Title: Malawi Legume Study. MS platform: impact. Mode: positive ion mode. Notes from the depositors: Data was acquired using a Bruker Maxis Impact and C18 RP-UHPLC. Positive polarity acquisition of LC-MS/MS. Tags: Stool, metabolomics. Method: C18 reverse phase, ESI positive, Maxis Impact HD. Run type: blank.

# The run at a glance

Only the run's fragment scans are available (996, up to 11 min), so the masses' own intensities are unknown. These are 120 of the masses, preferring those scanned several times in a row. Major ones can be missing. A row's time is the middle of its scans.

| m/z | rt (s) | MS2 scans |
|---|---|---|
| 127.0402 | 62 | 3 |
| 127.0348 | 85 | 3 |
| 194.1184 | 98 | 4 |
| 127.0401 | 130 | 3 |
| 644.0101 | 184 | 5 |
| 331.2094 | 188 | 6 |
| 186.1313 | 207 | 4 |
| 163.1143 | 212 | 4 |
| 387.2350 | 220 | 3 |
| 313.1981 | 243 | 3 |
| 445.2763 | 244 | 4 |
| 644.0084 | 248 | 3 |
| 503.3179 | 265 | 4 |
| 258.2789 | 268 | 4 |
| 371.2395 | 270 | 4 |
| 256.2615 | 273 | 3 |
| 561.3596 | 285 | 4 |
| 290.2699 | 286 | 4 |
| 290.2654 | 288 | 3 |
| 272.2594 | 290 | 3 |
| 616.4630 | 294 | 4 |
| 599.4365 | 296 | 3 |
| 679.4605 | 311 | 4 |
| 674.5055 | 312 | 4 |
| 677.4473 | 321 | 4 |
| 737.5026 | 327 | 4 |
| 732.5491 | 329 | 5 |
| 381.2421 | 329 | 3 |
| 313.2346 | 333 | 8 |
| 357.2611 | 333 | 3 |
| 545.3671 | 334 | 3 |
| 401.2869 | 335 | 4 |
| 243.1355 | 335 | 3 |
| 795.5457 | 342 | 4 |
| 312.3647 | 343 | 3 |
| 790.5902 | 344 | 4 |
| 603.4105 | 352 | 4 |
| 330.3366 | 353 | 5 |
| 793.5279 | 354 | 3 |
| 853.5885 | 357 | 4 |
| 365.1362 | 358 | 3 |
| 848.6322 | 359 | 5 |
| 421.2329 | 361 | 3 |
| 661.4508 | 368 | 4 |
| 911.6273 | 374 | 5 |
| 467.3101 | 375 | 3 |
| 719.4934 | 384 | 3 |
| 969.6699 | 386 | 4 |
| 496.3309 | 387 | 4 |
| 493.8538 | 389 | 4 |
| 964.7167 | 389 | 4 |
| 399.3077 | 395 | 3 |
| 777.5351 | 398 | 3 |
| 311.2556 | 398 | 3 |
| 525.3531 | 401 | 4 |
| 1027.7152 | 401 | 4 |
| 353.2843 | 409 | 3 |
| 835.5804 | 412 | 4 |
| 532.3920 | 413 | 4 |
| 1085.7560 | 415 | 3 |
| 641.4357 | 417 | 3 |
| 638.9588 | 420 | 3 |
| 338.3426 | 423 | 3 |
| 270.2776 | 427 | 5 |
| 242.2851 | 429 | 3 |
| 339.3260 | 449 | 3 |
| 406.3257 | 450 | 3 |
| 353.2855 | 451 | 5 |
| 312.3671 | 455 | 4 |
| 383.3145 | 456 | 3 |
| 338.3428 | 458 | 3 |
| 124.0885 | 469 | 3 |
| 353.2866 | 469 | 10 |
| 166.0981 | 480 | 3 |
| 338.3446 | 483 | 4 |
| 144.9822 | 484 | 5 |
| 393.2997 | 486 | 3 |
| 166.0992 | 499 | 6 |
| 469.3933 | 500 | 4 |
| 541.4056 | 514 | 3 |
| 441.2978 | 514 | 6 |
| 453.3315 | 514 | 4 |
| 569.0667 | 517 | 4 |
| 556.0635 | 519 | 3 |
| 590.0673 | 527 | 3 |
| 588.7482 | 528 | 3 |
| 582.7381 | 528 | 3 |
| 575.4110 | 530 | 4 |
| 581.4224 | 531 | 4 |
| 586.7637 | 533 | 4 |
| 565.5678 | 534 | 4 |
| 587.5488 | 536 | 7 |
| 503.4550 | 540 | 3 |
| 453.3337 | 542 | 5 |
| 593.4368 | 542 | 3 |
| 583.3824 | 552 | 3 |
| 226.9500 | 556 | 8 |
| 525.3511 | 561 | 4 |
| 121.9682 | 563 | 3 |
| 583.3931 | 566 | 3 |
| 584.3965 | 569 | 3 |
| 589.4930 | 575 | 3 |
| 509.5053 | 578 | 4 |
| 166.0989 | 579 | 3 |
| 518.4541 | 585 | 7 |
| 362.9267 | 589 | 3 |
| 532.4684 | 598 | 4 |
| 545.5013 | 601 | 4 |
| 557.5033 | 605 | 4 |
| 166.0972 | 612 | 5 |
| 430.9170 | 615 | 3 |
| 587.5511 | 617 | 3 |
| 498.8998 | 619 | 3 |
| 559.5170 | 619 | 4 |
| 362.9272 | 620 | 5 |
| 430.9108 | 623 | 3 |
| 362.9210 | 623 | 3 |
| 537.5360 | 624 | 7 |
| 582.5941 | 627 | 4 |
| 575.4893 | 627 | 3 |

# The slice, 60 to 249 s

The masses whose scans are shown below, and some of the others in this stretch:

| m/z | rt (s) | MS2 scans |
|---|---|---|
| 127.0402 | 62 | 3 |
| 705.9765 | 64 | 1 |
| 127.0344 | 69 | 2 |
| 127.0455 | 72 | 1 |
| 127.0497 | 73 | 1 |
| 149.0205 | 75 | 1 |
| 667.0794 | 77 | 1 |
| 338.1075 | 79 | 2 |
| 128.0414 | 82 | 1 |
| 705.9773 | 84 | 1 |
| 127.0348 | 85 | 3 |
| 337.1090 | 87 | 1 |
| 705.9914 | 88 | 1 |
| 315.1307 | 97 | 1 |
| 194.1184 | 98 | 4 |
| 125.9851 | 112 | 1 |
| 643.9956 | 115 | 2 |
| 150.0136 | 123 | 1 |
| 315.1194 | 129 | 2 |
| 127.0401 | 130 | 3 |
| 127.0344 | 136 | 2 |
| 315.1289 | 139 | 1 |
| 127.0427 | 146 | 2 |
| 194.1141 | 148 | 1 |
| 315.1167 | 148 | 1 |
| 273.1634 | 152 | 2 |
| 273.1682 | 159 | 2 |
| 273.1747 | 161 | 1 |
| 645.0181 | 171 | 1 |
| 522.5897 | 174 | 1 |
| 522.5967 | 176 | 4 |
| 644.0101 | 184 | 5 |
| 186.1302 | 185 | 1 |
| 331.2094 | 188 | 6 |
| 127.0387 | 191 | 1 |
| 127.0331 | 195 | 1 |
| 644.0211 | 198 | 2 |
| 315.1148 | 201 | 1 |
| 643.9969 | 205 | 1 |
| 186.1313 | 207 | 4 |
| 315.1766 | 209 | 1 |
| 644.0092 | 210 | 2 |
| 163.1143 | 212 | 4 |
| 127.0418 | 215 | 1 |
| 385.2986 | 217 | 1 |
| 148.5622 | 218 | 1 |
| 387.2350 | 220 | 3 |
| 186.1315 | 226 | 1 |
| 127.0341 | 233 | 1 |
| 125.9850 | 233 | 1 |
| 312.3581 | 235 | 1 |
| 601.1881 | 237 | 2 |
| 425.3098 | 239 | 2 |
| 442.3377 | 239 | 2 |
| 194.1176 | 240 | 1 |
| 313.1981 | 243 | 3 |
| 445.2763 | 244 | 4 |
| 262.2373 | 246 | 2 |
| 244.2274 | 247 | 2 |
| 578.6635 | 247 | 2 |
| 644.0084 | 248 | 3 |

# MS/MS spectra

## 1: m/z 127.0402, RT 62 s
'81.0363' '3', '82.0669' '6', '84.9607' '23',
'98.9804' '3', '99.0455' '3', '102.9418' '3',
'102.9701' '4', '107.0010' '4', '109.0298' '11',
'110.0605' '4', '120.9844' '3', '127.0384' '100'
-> Tentative composition C6H7O3+.

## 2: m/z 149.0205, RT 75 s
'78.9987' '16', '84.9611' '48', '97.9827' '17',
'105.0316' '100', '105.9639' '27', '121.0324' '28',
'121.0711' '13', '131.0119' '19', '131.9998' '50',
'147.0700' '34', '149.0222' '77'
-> Tentative composition C6H6NaO3+. This ion alone may not settle the call.

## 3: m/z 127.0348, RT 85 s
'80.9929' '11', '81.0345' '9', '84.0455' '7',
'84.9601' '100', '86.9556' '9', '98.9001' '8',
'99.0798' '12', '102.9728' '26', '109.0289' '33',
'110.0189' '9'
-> Precursor loses C2H6O to 80.9929. Formula: undetermined. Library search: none.

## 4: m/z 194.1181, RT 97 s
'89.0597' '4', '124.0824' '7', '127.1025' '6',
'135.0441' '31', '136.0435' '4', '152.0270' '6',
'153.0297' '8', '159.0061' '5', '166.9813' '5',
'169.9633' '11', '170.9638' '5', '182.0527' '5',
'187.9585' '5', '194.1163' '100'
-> Tentative composition C11H16NO2+.

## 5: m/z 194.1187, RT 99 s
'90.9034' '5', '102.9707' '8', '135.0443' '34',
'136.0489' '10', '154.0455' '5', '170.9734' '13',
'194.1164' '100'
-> Tentative composition C11H16NO2+. This scan alone may not settle the call.

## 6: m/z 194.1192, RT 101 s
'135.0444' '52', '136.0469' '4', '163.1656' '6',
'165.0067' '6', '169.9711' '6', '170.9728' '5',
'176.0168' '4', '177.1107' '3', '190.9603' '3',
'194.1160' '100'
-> Tentative composition C11H16NO2+. This scan alone may not settle the call.
Peak assignments:
  135.0444 C8H7O2+ loss of C3H9N
  194.1160 precursor

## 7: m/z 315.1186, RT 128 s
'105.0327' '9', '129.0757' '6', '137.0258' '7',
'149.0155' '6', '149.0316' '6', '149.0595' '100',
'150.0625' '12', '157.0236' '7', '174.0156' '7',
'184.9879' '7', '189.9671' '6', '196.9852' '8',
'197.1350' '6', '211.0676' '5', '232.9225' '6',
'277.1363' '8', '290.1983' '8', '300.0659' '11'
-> Formula candidates: C13H19N2O7+ 0.08. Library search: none.

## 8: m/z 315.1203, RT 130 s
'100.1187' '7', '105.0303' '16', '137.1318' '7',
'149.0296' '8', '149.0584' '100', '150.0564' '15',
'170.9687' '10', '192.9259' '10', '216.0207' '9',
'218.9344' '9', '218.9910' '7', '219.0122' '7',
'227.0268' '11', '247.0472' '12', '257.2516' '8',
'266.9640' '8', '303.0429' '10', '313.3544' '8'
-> Tentative composition C18H19O5+. This scan alone may not settle the call.

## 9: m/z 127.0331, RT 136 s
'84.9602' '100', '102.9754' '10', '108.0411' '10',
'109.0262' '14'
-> Reads as inorganic or metal-containing ion.

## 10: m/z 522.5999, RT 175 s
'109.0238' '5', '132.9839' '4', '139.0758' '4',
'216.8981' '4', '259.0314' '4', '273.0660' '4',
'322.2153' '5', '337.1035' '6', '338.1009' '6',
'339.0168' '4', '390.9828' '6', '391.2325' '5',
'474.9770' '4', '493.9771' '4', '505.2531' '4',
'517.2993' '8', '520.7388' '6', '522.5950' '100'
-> Tentative composition C36H76N+. This scan alone may not settle the call.

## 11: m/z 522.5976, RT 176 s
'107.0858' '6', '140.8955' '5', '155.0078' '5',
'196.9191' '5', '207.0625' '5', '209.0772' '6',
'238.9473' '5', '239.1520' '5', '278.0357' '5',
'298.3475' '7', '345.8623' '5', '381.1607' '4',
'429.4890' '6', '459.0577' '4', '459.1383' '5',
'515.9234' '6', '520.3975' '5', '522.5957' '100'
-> Tentative composition C36H76N+.

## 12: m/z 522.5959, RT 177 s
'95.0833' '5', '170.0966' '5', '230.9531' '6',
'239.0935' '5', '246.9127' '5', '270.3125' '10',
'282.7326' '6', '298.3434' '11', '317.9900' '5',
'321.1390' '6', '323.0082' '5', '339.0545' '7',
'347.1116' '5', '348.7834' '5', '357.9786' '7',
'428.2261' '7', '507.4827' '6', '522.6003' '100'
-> Tentative composition C36H76N+. This scan alone may not settle the call.

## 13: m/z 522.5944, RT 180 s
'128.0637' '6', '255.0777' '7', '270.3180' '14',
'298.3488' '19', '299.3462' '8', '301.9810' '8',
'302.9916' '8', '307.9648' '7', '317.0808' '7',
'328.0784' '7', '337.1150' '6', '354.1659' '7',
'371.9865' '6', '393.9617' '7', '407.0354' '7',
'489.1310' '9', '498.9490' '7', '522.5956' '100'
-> Tentative composition C36H76N+. This scan alone may not settle the call.

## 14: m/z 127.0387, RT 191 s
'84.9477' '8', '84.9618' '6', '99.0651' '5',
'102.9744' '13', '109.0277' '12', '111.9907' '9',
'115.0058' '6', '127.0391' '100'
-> Tentative composition C6H7O3+.

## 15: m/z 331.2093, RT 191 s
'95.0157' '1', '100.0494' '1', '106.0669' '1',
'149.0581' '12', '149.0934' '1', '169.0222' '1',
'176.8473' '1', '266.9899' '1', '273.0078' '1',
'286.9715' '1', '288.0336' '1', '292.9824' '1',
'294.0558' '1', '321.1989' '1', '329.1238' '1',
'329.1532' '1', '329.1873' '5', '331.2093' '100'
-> Fragments with one fitting formula: 100.0494 C3H6N3O+. Formula: undetermined. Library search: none.

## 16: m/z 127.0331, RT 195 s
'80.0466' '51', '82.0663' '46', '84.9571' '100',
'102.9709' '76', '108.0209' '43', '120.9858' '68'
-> Reads as inorganic or metal-containing ion.

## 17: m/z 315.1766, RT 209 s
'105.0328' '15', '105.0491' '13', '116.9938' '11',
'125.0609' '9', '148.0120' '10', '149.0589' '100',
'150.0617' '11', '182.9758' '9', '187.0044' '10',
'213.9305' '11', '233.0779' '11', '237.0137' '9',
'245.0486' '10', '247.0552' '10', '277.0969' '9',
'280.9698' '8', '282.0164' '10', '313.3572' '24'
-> Fragments with one fitting formula: 125.0609 C7H9O2+. Formula: undetermined. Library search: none.

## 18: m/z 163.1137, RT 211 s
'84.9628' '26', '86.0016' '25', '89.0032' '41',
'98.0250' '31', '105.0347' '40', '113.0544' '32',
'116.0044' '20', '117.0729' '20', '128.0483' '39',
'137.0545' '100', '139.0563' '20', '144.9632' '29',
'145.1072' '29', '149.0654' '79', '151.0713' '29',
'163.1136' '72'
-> Precursor loses C2H6O to 117.0729. Formula: undetermined. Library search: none.

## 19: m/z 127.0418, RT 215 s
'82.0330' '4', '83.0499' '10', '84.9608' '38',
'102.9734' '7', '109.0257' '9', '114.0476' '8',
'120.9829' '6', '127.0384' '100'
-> Reads as inorganic or metal-containing ion.

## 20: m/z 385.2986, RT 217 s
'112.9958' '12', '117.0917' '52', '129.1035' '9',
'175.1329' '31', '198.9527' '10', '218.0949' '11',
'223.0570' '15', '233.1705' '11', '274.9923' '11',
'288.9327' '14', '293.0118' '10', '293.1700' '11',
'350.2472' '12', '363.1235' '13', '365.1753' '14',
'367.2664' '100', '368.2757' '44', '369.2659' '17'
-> Fragments with one fitting formula: 129.1035 C6H13N2O+, 117.0917 C6H13O2+. Formula: undetermined. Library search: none.

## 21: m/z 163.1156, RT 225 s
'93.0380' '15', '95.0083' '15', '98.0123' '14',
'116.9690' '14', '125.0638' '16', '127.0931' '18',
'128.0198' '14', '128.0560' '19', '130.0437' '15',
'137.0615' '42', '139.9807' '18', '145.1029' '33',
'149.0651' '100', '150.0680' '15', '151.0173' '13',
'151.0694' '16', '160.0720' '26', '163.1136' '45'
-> Formula: undetermined. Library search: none.

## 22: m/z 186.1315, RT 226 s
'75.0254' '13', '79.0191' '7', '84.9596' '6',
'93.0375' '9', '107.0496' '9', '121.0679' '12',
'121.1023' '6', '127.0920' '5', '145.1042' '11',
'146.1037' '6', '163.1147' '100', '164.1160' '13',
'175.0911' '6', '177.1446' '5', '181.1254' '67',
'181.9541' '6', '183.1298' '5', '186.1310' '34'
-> Formula: undetermined. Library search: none.

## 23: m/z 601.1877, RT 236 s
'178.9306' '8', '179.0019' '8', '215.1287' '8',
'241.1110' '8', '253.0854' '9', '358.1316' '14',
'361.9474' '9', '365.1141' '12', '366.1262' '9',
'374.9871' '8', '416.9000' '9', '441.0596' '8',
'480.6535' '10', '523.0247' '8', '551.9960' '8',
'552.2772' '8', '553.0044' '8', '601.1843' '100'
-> Tentative composition C28H34NaO13+. This scan alone may not settle the call.

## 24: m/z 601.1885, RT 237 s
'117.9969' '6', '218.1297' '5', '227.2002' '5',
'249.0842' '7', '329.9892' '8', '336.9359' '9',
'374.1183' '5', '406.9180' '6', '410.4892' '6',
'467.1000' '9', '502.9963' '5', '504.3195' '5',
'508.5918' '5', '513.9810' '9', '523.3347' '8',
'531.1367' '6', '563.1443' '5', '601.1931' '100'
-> Tentative composition C28H34NaO13+. This scan alone may not settle the call.

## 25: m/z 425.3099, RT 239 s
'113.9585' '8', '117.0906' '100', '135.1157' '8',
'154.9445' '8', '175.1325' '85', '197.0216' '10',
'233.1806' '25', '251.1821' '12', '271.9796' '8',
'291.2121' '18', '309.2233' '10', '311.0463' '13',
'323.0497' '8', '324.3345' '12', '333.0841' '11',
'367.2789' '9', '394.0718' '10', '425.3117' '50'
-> Likely PPG (7), CC(O)COC(C)COC(C)COC(C)COC(C)COC(C)COC(C)CO (C21H44O8, [M+H]+). Class: Organooxygen compounds.
Structure candidates for C21H44O8 [M+H]+, most likely first:
  PPG (7), CC(O)COC(C)COC(C)COC(C)COC(C)COC(C)COC(C)CO 0.85
  something else 0.15
Peak assignments:
  117.0906 C6H13O2+
  135.1157 C10H15+
  175.1325 C9H19O3+
  425.3117 precursor

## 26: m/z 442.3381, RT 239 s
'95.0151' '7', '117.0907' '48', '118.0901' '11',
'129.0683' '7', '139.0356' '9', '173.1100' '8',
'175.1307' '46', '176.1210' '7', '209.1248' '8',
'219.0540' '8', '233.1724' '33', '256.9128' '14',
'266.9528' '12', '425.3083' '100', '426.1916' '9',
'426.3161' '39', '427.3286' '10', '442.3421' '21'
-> Elutes with scan 25, and the two masses fit one molecule, C21H44O8, as [M+H]+ there and [M+NH4]+ here. Likely PPG (7), CC(O)COC(C)COC(C)COC(C)COC(C)COC(C)COC(C)CO (C21H44O8, [M+NH4]+).

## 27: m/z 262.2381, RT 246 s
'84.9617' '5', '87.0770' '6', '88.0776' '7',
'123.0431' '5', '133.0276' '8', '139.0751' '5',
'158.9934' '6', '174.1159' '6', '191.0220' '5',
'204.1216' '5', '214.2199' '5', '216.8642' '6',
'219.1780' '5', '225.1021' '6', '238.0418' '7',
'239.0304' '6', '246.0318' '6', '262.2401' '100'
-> Tentative composition C14H32NO3+. This scan alone may not settle the call.

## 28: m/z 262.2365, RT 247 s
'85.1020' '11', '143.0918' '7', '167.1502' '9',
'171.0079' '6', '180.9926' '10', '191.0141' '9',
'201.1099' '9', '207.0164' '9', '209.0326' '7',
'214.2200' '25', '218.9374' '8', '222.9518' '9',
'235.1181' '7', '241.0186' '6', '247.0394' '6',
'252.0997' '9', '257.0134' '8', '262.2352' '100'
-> Fragments with one fitting formula: 85.1020 C6H13+. Formula: undetermined. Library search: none.

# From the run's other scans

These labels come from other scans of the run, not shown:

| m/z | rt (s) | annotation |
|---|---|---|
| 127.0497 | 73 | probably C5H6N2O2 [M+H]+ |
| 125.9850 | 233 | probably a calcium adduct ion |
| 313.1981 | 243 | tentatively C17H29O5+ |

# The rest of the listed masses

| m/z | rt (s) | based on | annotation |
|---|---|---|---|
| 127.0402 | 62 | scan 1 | tentatively C6H7O3+ |
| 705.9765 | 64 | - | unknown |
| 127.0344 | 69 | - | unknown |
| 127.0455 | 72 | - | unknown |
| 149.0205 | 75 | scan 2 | tentatively C6H6NaO3+ |
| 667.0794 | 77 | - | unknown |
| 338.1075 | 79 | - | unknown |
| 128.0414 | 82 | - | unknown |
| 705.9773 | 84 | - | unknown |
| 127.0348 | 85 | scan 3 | unknown |
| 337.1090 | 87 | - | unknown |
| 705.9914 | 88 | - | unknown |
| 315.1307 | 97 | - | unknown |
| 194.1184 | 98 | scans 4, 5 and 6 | tentatively C11H16NO2+ |
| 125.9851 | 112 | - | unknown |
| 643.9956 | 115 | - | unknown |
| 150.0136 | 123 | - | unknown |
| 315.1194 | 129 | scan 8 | tentatively C18H19O5+ |
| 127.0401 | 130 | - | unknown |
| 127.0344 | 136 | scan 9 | probably an inorganic or metal-containing ion |
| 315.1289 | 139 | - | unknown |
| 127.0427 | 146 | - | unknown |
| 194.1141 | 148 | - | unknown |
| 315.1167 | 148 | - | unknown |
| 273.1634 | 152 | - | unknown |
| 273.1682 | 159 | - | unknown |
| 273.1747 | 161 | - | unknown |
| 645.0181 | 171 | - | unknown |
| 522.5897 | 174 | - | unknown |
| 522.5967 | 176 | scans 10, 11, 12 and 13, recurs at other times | tentatively C36H76N+ (perhaps background, or a peak's tail) |
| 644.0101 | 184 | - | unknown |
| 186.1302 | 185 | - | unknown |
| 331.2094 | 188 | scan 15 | unknown |
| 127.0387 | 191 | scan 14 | tentatively C6H7O3+ |
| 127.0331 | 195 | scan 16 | probably an inorganic or metal-containing ion |
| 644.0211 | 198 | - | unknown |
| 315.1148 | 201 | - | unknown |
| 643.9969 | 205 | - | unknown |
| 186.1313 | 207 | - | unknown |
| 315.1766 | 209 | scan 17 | unknown |
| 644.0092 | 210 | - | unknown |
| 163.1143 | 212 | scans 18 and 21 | unknown |
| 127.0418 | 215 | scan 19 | probably an inorganic or metal-containing ion |
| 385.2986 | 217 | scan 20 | unknown |
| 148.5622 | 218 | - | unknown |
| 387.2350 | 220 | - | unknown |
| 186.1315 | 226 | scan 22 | unknown |
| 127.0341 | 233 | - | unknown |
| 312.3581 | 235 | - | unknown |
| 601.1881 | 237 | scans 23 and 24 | tentatively C28H34NaO13+ |
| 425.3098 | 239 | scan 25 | likely PPG (7), C21H44O8 [M+H]+, usually a lab contaminant |
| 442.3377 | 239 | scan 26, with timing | probably [M+NH4]+ of the molecule that gives 425.3098 (likely PPG (7)), usually a lab contaminant |
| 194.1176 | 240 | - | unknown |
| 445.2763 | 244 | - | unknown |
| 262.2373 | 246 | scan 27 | tentatively C14H32NO3+ |
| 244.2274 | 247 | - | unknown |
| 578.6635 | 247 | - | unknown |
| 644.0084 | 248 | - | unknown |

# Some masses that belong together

- At 239 s, 2 masses probably come from one molecule, likely PPG (7) (C21H44O8), usually a lab contaminant: 425.3098 [M+H]+ and 442.3377 [M+NH4]+.